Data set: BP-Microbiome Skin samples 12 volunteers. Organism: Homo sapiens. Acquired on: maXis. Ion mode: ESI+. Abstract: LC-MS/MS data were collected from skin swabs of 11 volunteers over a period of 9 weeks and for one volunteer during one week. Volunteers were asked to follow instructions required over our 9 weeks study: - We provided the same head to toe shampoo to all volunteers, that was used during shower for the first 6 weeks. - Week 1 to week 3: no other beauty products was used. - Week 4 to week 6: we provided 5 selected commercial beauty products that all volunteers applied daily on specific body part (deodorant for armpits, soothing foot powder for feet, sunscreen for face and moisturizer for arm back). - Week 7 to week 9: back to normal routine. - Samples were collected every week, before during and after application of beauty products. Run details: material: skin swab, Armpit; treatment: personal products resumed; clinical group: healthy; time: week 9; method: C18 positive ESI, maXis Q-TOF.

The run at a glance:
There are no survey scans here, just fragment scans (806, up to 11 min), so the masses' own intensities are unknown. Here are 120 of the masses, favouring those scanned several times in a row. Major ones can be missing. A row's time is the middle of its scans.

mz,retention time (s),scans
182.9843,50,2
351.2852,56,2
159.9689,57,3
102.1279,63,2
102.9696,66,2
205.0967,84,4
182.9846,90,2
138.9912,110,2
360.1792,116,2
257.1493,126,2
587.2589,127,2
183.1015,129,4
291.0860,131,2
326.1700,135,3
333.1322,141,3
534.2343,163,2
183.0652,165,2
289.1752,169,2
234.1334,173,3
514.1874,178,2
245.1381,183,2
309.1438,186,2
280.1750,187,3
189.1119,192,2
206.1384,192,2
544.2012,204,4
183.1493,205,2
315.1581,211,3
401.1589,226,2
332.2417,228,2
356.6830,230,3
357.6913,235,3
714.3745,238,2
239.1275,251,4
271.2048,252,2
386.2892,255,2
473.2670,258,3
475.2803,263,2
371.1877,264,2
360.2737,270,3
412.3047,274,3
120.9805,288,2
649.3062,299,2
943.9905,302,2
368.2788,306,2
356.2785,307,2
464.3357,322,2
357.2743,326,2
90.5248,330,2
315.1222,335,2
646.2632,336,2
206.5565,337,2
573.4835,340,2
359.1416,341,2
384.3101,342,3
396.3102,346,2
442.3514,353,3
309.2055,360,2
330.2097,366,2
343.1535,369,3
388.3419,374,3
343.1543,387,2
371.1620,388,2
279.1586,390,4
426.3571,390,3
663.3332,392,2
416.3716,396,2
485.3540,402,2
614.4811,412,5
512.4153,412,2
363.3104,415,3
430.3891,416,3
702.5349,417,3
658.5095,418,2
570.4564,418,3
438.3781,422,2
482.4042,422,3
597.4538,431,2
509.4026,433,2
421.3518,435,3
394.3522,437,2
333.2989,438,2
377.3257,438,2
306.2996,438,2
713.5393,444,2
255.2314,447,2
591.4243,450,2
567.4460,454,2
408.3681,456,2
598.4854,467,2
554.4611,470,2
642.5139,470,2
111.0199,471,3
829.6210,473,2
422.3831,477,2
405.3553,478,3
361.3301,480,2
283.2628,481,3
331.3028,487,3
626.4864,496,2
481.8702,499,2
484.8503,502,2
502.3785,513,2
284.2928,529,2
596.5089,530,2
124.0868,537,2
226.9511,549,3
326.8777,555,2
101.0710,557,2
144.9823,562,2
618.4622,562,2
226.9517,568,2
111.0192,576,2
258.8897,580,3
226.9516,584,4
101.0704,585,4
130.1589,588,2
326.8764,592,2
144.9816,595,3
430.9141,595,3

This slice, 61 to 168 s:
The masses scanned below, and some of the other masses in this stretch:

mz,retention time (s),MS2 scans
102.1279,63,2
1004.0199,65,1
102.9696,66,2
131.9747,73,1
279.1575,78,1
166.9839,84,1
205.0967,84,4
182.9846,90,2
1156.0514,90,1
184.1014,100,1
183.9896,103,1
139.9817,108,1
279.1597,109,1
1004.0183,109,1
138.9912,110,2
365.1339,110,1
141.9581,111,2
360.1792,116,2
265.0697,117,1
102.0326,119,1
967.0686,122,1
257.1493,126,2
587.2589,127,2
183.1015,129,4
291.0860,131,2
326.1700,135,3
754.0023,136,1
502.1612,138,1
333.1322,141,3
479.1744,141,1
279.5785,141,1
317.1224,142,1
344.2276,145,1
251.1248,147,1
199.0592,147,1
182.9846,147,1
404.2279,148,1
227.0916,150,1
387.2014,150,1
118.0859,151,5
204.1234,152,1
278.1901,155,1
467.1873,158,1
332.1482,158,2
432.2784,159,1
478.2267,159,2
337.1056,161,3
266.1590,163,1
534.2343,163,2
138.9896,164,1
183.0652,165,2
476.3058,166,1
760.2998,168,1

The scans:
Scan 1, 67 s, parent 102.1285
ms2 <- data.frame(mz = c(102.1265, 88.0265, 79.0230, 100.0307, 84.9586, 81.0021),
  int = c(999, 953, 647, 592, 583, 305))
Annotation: Ion formula probably C6H16N+. This scan alone may not settle the call. Much of the strong signal is not assigned to this ion.

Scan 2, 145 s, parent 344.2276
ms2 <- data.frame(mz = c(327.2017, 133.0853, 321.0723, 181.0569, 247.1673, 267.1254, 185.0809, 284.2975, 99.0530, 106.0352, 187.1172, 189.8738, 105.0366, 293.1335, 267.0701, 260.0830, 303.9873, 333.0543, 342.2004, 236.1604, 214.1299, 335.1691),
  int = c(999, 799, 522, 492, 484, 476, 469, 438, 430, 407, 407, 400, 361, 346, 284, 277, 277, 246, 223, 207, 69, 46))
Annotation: The ion is C14H34NO8+. This scan alone may not settle the call. Much of the strong signal is not assigned to this ion.

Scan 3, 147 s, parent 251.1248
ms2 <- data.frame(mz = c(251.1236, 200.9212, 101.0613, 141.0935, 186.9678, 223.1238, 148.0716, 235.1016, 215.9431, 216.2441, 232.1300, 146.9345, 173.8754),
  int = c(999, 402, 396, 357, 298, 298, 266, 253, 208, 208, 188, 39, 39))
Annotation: Ion formula probably C12H20NaO4+. This scan alone may not settle the call. Much of the strong signal is not assigned to this ion.

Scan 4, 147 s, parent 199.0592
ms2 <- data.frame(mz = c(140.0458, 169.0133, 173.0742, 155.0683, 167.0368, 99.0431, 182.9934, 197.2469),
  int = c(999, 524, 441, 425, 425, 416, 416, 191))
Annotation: [M+H]+ of C9H10O5; best candidate, uncertain: Syringic acid, COc1cc(C(=O)O)cc(OC)c1O. Estimated probability 0.61. Likely class: Benzene and substituted derivatives.
Peaks:
  169.0133 C7H5O5+
  99.0431 C5H7O2+
Possible structures for C9H10O5 [M+H]+ (probability):
  Syringic acid, COc1cc(C(=O)O)cc(OC)c1O, p=61%
  3-Hydroxy-4,5-dimethoxybenzoic acid, COc1cc(C(=O)O)cc(O)c1OC, p=4%
  something else, p=35%

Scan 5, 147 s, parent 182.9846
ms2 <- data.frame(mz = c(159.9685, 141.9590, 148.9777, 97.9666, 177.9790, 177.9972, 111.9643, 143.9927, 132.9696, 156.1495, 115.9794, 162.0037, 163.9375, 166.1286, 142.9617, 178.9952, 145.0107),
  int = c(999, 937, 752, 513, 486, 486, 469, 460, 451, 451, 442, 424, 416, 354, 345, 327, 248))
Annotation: Reads as inorganic or metal-containing ion. This scan alone may not settle the call. Estimated probability 0.78.

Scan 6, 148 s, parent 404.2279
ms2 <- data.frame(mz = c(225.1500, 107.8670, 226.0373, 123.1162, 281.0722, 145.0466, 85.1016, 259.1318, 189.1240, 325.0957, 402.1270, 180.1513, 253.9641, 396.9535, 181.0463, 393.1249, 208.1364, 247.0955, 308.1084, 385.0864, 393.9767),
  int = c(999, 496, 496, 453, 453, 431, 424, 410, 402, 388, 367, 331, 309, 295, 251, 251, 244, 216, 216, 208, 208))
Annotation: Ion formula probably C19H34NO8+. This scan alone may not settle the call. Much of the strong signal is not assigned to this ion.

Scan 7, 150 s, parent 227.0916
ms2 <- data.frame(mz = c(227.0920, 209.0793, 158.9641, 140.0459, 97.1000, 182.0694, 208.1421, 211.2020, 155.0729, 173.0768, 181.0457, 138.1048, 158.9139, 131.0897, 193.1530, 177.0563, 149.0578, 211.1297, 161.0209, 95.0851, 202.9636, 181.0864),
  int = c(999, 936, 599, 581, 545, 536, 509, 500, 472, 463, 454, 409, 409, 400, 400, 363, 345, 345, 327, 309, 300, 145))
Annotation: C11H15O5+; most likely C11H14O5 as [M+H]+. No structure assigned. Much of the strong signal is not assigned to this ion.

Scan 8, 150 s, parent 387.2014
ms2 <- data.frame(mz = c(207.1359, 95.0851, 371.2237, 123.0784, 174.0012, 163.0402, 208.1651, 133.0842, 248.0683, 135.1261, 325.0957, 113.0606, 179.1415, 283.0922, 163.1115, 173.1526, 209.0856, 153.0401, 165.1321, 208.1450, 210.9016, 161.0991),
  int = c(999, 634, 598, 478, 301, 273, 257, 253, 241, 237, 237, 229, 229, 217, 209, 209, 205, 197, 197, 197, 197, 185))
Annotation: Ion formula probably C19H31O8+. This scan alone may not settle the call. Much of the strong signal is not assigned to this ion.

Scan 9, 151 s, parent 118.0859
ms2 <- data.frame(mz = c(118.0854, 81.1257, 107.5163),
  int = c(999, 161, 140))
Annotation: Ion formula probably C5H12NO2+. This scan alone may not settle the call.

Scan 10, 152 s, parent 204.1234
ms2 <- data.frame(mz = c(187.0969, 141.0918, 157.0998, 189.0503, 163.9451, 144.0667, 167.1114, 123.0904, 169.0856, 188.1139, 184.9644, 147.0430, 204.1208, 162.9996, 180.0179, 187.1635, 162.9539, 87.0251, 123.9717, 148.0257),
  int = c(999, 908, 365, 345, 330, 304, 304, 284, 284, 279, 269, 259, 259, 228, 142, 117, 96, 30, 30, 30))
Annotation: Ion formula probably C9H18NO4+.

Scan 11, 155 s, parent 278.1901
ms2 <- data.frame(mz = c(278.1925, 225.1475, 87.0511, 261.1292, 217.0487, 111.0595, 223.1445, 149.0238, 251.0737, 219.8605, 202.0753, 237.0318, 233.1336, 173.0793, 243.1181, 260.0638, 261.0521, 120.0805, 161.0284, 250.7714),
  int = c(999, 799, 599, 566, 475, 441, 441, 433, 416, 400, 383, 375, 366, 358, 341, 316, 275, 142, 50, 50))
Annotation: Ion formula probably C20H24N+. This scan alone may not settle the call. Much of the strong signal is not assigned to this ion.

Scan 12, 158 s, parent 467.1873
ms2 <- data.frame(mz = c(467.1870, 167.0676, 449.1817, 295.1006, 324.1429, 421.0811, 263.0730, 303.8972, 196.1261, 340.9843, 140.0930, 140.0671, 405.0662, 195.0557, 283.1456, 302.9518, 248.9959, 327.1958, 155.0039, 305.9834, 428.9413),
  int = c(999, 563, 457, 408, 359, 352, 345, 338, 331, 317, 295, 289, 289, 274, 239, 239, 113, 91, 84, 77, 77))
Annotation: Ion formula probably C21H32NaO10+. This ion alone may not settle the call.

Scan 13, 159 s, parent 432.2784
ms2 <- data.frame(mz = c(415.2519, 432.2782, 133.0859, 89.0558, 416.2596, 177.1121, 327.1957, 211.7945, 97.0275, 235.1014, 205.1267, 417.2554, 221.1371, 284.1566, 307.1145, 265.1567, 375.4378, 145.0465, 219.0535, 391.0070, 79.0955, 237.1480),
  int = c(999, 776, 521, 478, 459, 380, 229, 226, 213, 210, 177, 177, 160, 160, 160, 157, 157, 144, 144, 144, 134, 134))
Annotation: Ion formula probably C18H42NO10+. This ion alone may not settle the call.

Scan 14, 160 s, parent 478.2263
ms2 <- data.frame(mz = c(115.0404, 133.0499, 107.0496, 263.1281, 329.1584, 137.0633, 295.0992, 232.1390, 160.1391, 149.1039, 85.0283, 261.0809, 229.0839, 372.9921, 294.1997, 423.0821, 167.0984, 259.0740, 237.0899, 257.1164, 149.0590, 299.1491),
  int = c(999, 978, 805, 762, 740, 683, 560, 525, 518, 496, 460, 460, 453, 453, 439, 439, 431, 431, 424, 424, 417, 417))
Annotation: The ion is C21H36NO11+. This scan alone may not settle the call. Much of the strong signal is not assigned to this ion.

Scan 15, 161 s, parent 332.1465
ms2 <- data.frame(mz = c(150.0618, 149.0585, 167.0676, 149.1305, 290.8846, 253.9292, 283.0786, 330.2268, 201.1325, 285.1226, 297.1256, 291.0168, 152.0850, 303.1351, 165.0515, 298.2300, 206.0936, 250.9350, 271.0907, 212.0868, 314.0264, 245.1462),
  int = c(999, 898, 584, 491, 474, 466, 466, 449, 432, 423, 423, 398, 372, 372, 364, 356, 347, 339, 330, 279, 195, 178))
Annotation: Ion formula probably C18H22NO5+. This scan alone may not settle the call. Much of the strong signal is not assigned to this ion.

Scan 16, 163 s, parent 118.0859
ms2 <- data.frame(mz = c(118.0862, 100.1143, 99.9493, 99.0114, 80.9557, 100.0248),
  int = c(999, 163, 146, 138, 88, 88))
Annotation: Ion formula probably C5H12NO2+.

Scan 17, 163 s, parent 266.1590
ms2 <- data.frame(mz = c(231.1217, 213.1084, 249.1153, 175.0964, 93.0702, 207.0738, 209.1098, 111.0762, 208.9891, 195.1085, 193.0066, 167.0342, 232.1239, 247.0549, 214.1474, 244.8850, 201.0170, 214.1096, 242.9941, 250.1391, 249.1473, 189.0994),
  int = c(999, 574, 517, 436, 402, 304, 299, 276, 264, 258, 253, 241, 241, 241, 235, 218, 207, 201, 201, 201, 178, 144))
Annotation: Ion formula probably C11H24NO6+. This scan alone may not settle the call. Much of the strong signal is not assigned to this ion.

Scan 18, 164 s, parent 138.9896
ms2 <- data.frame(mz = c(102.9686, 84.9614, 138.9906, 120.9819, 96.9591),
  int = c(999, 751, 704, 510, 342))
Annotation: Likely calcium adduct ion: CaCH7O5+. Estimated probability 0.79.

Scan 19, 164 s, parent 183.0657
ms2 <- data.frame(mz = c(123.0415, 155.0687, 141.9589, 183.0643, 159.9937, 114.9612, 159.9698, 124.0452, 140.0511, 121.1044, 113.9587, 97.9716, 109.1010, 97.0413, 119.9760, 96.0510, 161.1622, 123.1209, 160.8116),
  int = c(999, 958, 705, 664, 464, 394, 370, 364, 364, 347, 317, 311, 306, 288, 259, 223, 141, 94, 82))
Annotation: C9H11O4+; most likely C9H10O4 as [M+H]+. No structure assigned. Much of the strong signal is not assigned to this ion.

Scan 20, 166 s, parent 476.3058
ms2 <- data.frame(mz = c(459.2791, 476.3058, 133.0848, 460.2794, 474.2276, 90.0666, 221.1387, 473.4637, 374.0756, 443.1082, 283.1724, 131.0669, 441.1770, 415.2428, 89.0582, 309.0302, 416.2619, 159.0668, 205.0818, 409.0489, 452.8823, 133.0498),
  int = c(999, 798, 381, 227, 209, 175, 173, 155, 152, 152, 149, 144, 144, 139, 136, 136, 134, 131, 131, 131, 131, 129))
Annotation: Likely decaethylene glycol, OCCOCCOCCOCCOCCOCCOCCOCCOCCOCCO (C20H42O11, [M+NH4]+).

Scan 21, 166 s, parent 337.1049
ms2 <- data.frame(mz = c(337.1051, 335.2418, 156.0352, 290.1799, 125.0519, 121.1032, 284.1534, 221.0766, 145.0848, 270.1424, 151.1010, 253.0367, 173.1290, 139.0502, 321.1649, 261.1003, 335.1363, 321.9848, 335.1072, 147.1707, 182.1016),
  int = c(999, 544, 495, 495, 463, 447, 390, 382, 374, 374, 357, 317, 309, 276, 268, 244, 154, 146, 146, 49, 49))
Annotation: Ion formula probably C18H18NaO5+. This ion alone may not settle the call. Much of the strong signal is not assigned to this ion.

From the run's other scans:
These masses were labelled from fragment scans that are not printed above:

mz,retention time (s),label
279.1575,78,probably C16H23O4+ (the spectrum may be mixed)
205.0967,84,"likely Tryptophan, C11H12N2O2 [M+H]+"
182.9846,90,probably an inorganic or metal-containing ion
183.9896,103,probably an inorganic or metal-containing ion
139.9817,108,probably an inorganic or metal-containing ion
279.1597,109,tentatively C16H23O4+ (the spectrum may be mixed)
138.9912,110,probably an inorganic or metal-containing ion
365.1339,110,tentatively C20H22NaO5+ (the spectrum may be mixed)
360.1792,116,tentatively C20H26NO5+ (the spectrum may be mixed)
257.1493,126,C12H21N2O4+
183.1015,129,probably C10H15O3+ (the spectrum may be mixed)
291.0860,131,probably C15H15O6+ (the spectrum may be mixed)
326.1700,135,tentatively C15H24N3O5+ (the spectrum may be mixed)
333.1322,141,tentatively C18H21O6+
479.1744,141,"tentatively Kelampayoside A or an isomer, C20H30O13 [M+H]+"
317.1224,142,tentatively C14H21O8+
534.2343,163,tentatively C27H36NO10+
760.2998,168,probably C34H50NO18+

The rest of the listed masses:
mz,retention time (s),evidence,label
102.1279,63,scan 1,tentatively C6H16N+ (the spectrum may be mixed)
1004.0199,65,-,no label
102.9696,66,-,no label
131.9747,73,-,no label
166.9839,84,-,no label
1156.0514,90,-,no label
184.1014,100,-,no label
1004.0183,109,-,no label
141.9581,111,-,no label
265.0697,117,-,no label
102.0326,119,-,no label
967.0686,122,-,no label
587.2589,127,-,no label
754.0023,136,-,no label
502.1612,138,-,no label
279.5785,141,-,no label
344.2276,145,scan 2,probably C14H34NO8+ (the spectrum may be mixed)
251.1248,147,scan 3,tentatively C12H20NaO4+ (the spectrum may be mixed)
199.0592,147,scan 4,"tentatively Syringic acid, C9H10O5 [M+H]+"
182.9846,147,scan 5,probably an inorganic or metal-containing ion
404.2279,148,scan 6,tentatively C19H34NO8+ (the spectrum may be mixed)
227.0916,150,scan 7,probably C11H14O5 [M+H]+ (the spectrum may be mixed)
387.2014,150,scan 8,tentatively C19H31O8+ (the spectrum may be mixed)
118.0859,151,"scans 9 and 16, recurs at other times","tentatively C5H12NO2+ (perhaps background, or a peak's tail)"
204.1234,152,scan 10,tentatively C9H18NO4+
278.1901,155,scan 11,tentatively C20H24N+ (the spectrum may be mixed)
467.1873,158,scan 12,tentatively C21H32NaO10+
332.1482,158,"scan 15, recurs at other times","tentatively C18H22NO5+ (the spectrum may be mixed) (perhaps background, or a peak's tail)"
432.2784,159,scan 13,tentatively C18H42NO10+
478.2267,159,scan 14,probably C21H36NO11+ (the spectrum may be mixed)
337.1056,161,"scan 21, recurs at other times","tentatively C18H18NaO5+ (the spectrum may be mixed) (perhaps background, or a peak's tail)"
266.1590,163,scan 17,tentatively C11H24NO6+ (the spectrum may be mixed)
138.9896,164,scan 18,probably a calcium adduct ion
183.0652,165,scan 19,probably C9H10O4 [M+H]+ (the spectrum may be mixed)
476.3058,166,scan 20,"likely decaethylene glycol, C20H42O11 [M+NH4]+, usually a lab contaminant"